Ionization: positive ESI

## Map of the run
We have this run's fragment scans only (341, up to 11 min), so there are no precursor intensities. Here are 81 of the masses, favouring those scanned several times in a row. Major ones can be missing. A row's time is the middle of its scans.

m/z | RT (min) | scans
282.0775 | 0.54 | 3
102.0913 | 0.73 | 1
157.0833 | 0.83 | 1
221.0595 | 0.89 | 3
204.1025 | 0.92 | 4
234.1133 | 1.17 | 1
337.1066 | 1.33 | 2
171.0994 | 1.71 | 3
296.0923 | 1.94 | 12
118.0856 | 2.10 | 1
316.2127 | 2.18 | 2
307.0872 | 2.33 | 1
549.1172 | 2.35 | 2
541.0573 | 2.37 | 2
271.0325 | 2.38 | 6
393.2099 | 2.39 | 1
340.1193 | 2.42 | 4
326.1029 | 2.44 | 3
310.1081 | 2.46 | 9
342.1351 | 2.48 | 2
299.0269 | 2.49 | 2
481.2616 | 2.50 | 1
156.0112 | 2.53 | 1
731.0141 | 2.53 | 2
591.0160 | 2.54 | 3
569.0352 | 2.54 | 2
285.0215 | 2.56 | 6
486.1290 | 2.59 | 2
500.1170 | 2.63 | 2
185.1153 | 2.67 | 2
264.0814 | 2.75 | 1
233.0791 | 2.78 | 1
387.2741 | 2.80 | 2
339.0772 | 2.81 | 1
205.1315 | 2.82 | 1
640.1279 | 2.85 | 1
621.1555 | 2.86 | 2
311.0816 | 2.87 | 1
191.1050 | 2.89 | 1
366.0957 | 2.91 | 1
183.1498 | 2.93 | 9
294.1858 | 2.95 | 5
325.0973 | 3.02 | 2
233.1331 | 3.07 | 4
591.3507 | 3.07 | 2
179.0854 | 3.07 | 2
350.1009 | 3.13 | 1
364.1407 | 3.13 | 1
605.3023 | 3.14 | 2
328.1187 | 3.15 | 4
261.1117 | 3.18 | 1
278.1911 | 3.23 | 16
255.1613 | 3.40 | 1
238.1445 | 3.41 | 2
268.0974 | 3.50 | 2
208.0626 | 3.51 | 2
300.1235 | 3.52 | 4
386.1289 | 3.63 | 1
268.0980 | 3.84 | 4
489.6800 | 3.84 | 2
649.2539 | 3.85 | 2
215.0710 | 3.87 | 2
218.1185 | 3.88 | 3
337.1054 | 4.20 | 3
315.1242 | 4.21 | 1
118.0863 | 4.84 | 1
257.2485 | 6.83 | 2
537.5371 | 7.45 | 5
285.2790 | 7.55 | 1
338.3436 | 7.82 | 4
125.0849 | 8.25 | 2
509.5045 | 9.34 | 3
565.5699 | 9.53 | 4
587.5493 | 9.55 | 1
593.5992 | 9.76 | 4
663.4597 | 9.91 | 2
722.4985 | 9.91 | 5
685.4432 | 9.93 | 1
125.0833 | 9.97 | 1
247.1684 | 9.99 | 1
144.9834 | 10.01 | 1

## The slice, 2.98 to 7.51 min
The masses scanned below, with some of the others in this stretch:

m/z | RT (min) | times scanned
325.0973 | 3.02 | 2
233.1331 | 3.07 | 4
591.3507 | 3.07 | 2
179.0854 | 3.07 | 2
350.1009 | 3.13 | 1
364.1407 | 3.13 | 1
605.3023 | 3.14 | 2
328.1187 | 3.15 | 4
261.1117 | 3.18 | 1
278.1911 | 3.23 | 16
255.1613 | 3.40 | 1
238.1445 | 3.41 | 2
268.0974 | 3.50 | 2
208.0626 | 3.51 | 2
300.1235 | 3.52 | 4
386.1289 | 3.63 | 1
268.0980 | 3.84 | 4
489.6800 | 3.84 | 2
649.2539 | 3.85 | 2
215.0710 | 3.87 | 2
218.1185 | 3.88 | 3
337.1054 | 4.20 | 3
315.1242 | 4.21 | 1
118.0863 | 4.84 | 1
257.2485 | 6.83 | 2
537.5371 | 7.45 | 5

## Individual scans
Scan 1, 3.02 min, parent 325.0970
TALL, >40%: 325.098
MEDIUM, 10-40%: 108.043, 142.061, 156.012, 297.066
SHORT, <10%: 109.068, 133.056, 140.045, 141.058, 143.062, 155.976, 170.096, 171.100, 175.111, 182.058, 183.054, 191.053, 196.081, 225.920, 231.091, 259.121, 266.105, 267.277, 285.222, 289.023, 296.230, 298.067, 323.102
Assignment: C13H17N4O4S+; most likely C13H16N4O4S as [M+H]+. No structure assigned.

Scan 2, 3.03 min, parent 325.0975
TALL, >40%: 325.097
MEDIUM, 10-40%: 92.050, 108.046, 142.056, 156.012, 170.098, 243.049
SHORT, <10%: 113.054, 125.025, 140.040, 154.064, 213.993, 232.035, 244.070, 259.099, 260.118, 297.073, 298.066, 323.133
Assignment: C13H17N4O4S+; most likely C13H16N4O4S as [M+H]+. No structure assigned. This scan alone may not settle the call.

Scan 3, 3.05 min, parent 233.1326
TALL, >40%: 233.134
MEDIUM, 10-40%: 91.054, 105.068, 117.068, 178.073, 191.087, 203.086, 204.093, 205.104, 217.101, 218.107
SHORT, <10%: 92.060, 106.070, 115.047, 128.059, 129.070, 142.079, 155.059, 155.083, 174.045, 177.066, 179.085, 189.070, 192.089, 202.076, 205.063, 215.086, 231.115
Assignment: Composition C18H17+; not identified further. This scan alone may not settle the call.

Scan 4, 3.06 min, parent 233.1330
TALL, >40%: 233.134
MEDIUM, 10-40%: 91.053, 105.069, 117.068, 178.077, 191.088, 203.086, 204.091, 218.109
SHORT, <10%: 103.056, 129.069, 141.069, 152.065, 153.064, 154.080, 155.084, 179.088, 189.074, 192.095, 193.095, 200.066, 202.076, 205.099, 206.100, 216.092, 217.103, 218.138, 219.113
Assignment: Composition C18H17+; not identified further. This scan alone may not settle the call.

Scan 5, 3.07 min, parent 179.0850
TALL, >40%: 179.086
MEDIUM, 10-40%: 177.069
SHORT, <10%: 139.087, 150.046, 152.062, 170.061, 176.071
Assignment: Best ion formula, uncertain: C14H11+.

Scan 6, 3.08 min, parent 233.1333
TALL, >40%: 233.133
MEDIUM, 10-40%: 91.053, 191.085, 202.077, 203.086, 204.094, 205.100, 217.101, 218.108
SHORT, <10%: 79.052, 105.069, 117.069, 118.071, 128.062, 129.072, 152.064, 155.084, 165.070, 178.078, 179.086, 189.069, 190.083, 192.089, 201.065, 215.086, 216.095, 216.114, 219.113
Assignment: Composition C18H17+; not identified further.

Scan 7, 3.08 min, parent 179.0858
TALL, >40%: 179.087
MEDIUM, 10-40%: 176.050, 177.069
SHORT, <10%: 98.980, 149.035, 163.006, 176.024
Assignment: Best ion formula, uncertain: C14H11+.

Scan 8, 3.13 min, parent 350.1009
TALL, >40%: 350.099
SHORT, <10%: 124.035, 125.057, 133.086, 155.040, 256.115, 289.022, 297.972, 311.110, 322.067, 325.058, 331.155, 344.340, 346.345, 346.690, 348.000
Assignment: Composition C18H17NNaO5+; not identified further. Another ion of the same compound would help confirm this.

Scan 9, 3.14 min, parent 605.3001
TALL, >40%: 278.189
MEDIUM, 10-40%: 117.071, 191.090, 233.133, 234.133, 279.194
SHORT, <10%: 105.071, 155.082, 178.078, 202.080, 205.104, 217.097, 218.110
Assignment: Best ion formula, uncertain: C33H41N4O7+. This scan alone may not settle the call.

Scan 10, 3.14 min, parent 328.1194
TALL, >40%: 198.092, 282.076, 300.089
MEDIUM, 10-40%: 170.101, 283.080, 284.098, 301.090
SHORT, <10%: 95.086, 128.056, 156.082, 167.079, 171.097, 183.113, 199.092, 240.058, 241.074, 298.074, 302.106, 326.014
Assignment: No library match. No formula scored well. Mass differences fit C2H4 to 300.089, C2H6O to 282.076.

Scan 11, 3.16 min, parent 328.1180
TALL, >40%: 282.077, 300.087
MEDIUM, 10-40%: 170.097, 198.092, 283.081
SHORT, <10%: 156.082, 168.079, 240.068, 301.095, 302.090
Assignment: C18H18NO5+; most likely C18H17NO5 as [M+H]+. No structure assigned.

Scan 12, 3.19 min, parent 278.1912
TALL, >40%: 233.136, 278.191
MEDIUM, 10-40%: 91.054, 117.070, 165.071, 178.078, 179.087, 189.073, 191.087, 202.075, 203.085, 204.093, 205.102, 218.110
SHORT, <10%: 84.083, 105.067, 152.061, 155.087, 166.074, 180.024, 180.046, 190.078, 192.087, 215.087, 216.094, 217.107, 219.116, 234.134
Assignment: Composition C20H24N+; not identified further. This scan alone may not settle the call.

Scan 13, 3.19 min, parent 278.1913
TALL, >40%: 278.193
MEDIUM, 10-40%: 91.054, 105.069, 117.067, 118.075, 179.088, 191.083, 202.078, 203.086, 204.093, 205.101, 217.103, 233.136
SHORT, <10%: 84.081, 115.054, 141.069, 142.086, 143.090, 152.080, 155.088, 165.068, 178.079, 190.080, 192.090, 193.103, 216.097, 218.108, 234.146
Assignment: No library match. No formula scored well. Small ions: 141.069 C11H9+, 115.054 C9H7+, 91.054 C7H7+, 84.081 C5H10N+.

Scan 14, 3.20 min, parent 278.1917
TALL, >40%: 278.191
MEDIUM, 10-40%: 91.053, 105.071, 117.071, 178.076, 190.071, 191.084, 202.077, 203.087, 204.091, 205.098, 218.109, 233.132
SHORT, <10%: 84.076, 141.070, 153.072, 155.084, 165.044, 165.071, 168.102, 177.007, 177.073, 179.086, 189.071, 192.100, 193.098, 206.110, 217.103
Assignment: Peaks explained: 233.132 C18H17+, 117.071 C9H9+, 91.053 C7H7+. Composition C20H24N+; not identified further.

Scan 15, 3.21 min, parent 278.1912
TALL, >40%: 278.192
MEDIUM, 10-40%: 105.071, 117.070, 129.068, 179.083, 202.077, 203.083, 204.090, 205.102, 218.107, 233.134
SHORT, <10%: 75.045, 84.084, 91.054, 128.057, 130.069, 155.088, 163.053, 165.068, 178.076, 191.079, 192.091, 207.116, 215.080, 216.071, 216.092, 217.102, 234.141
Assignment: Composition C20H24N+; not identified further. This scan alone may not settle the call.

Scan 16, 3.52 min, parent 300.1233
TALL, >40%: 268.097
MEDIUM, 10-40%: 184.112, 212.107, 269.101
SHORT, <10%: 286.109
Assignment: Assigned product ions: 286.109 C16H16NO4+, 268.097 C16H14NO3+, 212.107 C14H14NO+, 184.112 C13H14N+. C17H18NO4+; most likely C17H17NO4 as [M+H]+. No structure assigned.
Possible structures for C17H17NO4 [M+H]+ (probability):
COC(=O)c1cc2cc3c4c(c2oc1=O)CCCN4CCC3 (in silico) (0.20)
none of these (0.80)

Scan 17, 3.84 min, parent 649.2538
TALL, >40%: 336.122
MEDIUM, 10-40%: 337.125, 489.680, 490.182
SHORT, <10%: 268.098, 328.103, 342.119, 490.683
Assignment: Composition C36H38N2NaO8+; not identified further.

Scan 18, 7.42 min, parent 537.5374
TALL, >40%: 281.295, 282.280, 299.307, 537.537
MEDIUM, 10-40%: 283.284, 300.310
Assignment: Tentatively N-[2-(hexadecanoylamino)ethyl]hexadecanamide, CCCCCCCCCCCCCCCC(=O)NCCNC(=O)CCCCCCCCCCCCCCC or a related isomer (C34H68N2O2, [M+H]+).

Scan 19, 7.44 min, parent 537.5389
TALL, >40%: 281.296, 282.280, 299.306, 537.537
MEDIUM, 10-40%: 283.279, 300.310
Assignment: Tentatively N-[2-(hexadecanoylamino)ethyl]hexadecanamide, CCCCCCCCCCCCCCCC(=O)NCCNC(=O)CCCCCCCCCCCCCCC or a related isomer (C34H68N2O2, [M+H]+).

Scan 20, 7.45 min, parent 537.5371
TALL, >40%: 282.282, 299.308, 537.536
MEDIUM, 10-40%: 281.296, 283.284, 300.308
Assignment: Composition C34H69N2O2+; not identified further. This scan alone may not settle the call.

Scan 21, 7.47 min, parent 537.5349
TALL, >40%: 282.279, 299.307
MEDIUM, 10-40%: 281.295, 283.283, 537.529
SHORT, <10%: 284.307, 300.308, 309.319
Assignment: Fragment formulas: 299.307 C18H39N2O+, 282.279 C18H36NO+, 281.295 C18H37N2+. Tentatively N-[2-(hexadecanoylamino)ethyl]hexadecanamide, CCCCCCCCCCCCCCCC(=O)NCCNC(=O)CCCCCCCCCCCCCCC or a related isomer (C34H68N2O2, [M+H]+).

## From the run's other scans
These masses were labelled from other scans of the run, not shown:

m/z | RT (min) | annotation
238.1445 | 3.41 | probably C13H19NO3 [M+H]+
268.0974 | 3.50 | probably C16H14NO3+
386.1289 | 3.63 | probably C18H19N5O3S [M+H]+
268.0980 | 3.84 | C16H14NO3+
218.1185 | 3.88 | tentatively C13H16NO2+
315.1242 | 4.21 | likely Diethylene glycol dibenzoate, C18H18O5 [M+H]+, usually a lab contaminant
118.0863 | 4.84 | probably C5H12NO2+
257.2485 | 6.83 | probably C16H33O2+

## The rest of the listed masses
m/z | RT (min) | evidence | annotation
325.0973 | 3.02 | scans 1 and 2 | probably C13H16N4O4S [M+H]+
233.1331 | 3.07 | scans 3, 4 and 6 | probably C18H17+
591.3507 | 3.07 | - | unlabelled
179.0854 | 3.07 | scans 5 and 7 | tentatively C14H11+
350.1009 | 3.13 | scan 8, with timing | probably [M+Na]+ of the molecule that gives 328.1187 (C18H17NO5)
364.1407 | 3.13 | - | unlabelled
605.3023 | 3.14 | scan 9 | tentatively C33H41N4O7+
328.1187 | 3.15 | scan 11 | probably C18H17NO5 [M+H]+
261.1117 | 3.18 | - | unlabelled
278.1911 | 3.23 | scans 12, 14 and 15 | probably C20H24N+
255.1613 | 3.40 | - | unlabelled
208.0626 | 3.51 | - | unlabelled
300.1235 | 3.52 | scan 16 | probably C17H17NO4 [M+H]+
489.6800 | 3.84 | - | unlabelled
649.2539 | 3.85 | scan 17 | C36H38N2NaO8+
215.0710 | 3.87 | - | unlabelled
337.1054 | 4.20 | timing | probably [M+Na]+ of the molecule that gives 315.1242 (likely Diethylene glycol dibenzoate), usually a lab contaminant
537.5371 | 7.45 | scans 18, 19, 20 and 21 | tentatively N-[2-(hexadecanoylamino)ethyl]hexadecanamide or an isomer, C34H68N2O2 [M+H]+, usually a lab contaminant

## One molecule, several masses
- At 3.15 min, 2 masses probably come from one molecule, C18H17NO5: 328.1187 [M+H]+ and 350.1009 [M+Na]+.
- At 4.21 min, 2 masses probably come from one molecule, likely Diethylene glycol dibenzoate (C18H18O5), usually a lab contaminant: 315.1242 [M+H]+ and 337.1054 [M+Na]+.